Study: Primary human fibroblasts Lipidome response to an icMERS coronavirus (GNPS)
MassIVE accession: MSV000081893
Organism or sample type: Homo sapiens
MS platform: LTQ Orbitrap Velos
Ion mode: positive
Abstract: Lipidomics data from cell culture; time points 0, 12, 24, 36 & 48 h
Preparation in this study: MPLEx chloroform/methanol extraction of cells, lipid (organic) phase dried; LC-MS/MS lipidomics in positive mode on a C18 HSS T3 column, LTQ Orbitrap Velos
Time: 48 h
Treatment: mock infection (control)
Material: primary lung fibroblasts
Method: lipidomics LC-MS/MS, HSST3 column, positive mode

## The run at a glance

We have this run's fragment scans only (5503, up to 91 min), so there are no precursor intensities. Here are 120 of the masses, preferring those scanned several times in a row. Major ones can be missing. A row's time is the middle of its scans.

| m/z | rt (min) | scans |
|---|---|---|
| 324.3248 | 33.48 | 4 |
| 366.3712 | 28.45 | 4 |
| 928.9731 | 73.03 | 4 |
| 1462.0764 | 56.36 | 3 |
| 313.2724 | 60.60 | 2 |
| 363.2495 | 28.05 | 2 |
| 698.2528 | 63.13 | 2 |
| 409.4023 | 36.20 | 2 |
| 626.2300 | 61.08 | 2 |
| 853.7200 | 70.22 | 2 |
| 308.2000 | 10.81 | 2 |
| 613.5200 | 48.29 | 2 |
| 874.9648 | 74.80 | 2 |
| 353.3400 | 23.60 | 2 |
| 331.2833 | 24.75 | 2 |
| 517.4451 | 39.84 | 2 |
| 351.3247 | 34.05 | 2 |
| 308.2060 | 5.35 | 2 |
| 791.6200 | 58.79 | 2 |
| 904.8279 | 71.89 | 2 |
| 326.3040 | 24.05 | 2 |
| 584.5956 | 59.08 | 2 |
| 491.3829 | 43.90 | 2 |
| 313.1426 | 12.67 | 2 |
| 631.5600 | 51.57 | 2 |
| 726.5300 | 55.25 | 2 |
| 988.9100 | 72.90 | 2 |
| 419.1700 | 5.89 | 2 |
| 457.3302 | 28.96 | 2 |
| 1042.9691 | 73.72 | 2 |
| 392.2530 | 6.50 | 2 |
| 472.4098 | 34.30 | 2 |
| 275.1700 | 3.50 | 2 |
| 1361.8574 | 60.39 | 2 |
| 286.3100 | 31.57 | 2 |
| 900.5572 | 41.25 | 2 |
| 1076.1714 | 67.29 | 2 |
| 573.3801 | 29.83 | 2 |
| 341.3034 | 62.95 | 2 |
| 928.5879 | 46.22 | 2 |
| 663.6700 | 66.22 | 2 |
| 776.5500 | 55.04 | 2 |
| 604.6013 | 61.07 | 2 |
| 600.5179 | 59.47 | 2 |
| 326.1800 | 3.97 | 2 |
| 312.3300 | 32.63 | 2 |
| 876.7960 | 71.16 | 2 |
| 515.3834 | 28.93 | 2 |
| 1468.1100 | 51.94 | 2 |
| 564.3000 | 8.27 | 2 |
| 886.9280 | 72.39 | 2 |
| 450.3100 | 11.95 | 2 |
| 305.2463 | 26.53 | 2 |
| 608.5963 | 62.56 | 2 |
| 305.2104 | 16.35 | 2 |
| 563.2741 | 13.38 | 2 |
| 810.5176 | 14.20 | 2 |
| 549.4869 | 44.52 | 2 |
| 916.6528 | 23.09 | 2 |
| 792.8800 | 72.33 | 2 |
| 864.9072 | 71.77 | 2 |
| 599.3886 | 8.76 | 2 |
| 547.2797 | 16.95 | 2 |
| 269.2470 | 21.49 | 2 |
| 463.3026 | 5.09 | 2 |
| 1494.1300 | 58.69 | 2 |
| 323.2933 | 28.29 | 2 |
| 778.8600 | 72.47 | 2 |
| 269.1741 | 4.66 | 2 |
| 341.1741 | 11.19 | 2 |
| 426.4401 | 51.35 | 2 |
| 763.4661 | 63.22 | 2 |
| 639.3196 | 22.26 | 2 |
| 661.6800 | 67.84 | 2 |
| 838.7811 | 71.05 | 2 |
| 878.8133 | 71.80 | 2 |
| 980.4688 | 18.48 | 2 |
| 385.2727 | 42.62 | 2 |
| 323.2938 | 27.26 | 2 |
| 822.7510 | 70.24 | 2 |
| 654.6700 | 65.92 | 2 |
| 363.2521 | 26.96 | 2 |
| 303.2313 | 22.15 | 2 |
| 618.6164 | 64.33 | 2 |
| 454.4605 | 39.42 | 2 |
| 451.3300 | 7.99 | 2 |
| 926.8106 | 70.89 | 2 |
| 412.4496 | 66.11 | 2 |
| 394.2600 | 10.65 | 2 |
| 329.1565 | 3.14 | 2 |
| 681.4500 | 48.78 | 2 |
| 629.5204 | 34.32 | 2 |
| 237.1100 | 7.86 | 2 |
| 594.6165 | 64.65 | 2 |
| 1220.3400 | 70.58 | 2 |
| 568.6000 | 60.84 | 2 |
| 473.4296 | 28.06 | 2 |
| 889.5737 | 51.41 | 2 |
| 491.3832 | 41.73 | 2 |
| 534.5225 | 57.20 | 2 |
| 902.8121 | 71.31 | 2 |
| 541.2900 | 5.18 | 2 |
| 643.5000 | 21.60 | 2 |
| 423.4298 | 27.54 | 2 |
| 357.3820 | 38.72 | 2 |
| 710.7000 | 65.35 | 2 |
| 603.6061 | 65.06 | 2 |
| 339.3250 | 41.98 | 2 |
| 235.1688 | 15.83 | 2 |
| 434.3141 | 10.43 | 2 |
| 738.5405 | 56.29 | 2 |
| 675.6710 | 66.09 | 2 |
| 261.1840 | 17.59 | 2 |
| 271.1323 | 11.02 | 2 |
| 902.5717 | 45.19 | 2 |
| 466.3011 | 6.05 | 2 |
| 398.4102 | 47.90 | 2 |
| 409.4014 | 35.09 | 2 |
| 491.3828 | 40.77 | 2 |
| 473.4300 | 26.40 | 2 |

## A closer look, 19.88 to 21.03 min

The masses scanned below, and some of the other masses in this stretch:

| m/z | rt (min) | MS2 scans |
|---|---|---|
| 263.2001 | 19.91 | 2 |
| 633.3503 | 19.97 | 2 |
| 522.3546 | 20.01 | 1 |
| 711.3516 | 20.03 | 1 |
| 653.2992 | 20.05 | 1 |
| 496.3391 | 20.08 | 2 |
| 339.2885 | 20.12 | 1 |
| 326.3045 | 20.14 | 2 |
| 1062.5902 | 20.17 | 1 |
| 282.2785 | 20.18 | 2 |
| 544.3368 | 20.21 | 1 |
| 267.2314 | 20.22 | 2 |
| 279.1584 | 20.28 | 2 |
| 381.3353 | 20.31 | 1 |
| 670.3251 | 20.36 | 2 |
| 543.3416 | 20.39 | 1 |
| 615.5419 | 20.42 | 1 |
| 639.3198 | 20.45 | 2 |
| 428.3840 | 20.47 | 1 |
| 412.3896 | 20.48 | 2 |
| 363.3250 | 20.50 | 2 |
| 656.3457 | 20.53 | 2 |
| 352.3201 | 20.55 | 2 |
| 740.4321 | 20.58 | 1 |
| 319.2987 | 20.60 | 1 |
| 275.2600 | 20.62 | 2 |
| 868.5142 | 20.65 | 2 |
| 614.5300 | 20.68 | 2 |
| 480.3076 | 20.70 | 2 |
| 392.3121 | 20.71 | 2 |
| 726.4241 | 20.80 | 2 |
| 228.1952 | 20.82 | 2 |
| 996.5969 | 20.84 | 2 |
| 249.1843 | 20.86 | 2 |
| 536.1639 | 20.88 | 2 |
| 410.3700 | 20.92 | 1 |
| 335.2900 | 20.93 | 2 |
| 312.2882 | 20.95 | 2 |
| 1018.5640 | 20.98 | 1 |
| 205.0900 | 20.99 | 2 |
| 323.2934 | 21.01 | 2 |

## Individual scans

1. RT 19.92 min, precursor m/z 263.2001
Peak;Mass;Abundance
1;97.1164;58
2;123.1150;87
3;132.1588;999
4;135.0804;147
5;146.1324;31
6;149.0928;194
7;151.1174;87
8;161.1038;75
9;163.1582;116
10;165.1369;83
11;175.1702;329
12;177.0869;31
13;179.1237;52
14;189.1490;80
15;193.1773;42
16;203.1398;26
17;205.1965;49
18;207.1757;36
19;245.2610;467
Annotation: Ion formula C17H27O2+; adduct and structure open. This scan alone may not settle the call. Some main peaks are unassigned, so the spectrum may be mixed.

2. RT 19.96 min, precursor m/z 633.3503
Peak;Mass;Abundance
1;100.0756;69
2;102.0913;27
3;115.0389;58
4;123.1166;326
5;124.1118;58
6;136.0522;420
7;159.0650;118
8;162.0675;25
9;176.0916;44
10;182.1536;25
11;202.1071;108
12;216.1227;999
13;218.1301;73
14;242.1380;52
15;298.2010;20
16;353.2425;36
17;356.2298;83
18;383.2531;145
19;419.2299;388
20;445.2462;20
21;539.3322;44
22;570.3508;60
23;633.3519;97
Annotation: Fragments with one fitting formula: 124.1118 C8H14N+, 123.1166 C9H15+, 115.0389 C5H7O3+, 100.0756 C5H10NO+.

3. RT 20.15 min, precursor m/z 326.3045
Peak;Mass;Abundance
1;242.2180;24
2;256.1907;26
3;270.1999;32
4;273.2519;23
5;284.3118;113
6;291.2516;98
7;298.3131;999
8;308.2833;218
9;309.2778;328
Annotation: Best ion formula, uncertain: C20H40NO2+.

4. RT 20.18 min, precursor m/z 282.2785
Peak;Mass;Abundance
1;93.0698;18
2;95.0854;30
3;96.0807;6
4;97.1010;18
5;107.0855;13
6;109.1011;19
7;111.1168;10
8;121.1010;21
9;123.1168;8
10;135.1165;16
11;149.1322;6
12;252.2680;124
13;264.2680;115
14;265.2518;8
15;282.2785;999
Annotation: Lipid SPB 18:1;O2 (C18H37NO2, [M+H-H2O]+), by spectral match. Class: sphingoid base.
Annotated peaks: 93.0698 = C7H9+ | 95.0854 = C7H11+ | 97.1010 = C7H13+ | 107.0855 = C8H11+ | 109.1011 = C8H13+ | 121.1010 = C9H13+ | 135.1165 = C10H15+ | 252.2680 = C17H34N+ (loss of CH2O) | 264.2680 = C18H34N+ (loss of H2O) | 282.2785 = C18H36NO+ (precursor)

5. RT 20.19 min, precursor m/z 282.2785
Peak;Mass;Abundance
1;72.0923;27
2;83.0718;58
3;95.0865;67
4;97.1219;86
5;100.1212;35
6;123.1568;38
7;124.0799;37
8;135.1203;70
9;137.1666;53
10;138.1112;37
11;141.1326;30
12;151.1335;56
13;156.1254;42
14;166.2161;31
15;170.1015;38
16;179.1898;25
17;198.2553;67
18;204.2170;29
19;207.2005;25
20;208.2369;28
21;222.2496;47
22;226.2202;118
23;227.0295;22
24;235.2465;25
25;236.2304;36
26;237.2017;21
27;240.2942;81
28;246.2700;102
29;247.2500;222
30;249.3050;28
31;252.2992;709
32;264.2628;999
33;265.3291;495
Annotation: Best ion formula, uncertain: C18H36NO+. Some main peaks are unassigned, so the spectrum may be mixed.

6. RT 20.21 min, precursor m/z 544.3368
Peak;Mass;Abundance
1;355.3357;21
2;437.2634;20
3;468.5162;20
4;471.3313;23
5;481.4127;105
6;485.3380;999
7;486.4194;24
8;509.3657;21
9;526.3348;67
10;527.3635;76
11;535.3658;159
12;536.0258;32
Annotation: C26H52NNaO7P+; most likely C26H52NO7P as [M+Na]+. No structure assigned. Estimated probability 0.85. Class: Glycerophospholipids. This scan alone may not settle the call.
Annotated peaks: 485.3380 = C25H51NaO5P+ (loss of CHNO2)

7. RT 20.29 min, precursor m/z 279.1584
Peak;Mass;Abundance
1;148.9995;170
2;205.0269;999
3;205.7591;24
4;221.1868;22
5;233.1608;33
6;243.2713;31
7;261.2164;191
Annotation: Ion formula C16H23O4+; adduct and structure open. This scan alone may not settle the call. Some main peaks are unassigned, so the spectrum may be mixed.

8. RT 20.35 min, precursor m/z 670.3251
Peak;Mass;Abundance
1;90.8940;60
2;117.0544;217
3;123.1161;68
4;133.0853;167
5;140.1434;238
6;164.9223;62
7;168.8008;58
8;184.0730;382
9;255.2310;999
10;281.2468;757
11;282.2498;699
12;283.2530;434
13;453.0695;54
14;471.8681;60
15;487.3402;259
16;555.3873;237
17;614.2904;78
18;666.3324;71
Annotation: Fragments with one fitting formula: 140.1434 C9H18N+, 123.1161 C9H15+, 117.0544 C5H9O3+.

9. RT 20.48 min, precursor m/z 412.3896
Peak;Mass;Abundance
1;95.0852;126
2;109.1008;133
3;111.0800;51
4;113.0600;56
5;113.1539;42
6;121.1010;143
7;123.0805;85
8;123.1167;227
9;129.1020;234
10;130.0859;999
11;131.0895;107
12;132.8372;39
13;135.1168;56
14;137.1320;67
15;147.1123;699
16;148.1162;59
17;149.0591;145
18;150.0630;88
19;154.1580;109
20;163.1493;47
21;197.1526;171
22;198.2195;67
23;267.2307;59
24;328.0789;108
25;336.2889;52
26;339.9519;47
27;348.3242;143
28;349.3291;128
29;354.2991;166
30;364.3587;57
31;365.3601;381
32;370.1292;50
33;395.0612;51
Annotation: Fragments with one fitting formula: 154.1580 C10H20N+, 147.1123 C6H15N2O2+, 137.1320 C10H17+, 135.1168 C10H15+, 129.1020 C6H13N2O+, 123.1167 C9H15+, 123.0805 C8H11O+, 121.1010 C9H13+, 113.0600 C6H9O2+, 109.1008 C8H13+, 95.0852 C7H11+.

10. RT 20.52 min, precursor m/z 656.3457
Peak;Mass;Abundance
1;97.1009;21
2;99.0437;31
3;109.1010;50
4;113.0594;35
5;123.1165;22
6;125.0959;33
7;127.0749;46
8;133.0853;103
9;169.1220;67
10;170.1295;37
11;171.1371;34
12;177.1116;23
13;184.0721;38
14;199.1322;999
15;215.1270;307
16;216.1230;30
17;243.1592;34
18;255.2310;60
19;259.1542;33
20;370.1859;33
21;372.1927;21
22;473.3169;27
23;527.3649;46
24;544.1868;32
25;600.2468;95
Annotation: Candidate ion formulas, none certain: C29H54NO15+, score 0.34.

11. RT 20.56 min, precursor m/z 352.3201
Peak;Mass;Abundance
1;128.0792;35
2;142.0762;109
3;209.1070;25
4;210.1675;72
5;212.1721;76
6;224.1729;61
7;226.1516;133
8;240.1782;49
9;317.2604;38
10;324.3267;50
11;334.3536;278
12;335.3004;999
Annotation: Ion formula C22H42NO2+; adduct and structure open. This scan alone may not settle the call. Some main peaks are unassigned, so the spectrum may be mixed.

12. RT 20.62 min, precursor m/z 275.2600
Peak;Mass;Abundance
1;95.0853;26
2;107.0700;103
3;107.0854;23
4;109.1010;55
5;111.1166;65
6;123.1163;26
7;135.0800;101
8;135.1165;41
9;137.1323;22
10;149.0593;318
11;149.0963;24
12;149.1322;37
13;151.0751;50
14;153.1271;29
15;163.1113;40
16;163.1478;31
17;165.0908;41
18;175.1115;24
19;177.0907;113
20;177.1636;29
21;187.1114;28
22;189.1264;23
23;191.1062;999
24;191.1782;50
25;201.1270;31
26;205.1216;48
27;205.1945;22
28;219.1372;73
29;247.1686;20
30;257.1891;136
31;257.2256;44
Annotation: No confident match or formula.

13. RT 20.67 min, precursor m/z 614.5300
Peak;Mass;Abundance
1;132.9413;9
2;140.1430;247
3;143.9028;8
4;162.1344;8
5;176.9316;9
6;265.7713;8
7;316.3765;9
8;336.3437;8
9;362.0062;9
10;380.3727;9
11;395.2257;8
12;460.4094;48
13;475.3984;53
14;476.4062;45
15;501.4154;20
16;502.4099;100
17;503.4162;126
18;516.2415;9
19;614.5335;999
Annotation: Fragments with one fitting formula: 140.1430 C9H18N+. Candidate ion formulas, none certain: C36H72NO6+, score 0.28.

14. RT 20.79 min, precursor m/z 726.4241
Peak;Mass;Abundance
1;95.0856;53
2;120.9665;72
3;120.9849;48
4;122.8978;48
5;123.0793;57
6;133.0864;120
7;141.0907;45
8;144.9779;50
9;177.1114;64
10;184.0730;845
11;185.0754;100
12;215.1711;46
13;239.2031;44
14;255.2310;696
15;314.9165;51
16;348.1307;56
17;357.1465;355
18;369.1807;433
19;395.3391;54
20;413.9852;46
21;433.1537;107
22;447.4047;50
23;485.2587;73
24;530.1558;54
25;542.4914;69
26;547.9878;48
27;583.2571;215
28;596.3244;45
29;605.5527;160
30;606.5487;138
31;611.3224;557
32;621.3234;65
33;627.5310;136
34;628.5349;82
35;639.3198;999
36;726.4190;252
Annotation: Fragments with one fitting formula: 133.0864 C6H13O3+, 95.0856 C7H11+.

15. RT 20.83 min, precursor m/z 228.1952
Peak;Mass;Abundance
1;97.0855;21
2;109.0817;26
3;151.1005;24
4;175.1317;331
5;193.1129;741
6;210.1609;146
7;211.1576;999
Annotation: Ion formula C13H26NO2+; adduct and structure open. This scan alone may not settle the call.

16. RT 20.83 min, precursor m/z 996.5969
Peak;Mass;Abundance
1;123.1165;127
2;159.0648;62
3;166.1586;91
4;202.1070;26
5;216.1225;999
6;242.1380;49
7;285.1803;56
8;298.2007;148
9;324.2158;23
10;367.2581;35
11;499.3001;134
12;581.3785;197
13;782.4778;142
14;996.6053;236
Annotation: Fragments with one fitting formula: 166.1586 C11H20N+, 123.1165 C9H15+.

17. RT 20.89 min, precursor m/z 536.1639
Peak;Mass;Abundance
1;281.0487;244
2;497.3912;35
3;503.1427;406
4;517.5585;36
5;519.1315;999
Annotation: Reads as siloxane background ion. This scan alone may not settle the call. Estimated probability 0.93.

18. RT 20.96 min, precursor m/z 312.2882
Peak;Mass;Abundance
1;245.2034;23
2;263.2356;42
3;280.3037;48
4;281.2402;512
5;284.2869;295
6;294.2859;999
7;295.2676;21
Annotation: Ion formula C19H38NO2+; adduct and structure open. Some main peaks are unassigned, so the spectrum may be mixed.

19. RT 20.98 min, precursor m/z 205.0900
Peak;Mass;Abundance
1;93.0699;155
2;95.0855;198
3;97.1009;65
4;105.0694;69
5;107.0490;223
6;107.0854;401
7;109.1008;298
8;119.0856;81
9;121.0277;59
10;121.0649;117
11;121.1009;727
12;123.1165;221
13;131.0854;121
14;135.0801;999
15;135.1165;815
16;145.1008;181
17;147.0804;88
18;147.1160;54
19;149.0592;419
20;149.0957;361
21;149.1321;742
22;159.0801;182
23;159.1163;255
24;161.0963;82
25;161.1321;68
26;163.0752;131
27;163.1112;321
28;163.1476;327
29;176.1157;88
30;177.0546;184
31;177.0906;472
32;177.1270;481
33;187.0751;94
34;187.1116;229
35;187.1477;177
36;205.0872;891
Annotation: Fragments with one fitting formula: 159.1163 C12H15+, 145.1008 C11H13+, 131.0854 C10H11+, 123.1165 C9H15+, 109.1008 C8H13+, 97.1009 C7H13+, 95.0855 C7H11+.

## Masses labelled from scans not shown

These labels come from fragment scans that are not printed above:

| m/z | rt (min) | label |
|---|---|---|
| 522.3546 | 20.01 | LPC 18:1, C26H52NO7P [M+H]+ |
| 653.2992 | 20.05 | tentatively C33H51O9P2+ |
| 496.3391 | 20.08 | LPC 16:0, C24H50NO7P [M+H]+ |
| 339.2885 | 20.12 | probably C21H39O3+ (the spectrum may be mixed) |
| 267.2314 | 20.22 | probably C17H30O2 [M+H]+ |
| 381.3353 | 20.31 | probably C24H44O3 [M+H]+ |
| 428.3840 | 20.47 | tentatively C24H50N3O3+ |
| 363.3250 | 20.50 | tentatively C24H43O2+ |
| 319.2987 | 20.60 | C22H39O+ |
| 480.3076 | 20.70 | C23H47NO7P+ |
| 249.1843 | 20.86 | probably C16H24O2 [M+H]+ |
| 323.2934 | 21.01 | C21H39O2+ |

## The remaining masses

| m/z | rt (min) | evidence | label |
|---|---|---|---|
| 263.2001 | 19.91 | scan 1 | probably C17H27O2+ (the spectrum may be mixed) |
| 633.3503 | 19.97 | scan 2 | unassigned |
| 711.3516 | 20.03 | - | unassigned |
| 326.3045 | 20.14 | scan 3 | tentatively C20H40NO2+ |
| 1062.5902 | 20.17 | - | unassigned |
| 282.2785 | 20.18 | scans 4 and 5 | putatively SPB 18:1;O2, C18H37NO2 [M+H-H2O]+ |
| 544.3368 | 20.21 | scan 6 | probably C26H52NO7P [M+Na]+ |
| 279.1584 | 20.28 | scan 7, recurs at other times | probably C16H23O4+ (the spectrum may be mixed) (perhaps background, or a peak's tail) |
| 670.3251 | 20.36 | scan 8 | unassigned |
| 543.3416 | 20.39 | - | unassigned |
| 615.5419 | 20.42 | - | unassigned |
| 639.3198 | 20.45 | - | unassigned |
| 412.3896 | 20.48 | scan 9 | unassigned |
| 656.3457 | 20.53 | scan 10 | unassigned |
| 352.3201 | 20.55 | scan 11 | probably C22H42NO2+ (the spectrum may be mixed) |
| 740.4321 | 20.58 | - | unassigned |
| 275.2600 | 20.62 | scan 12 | unassigned |
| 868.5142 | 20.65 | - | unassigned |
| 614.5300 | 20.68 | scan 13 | unassigned |
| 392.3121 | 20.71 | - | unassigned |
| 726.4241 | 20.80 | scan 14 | unassigned |
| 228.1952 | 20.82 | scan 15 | probably C13H26NO2+ |
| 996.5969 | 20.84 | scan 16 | unassigned |
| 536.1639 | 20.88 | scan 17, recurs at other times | probably a siloxane background ion (perhaps background, or a peak's tail) |
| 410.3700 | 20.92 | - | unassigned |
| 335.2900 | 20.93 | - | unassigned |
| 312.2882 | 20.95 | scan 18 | probably C19H38NO2+ (the spectrum may be mixed) |
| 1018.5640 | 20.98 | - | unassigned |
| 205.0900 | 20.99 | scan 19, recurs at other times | unassigned (perhaps background, or a peak's tail) |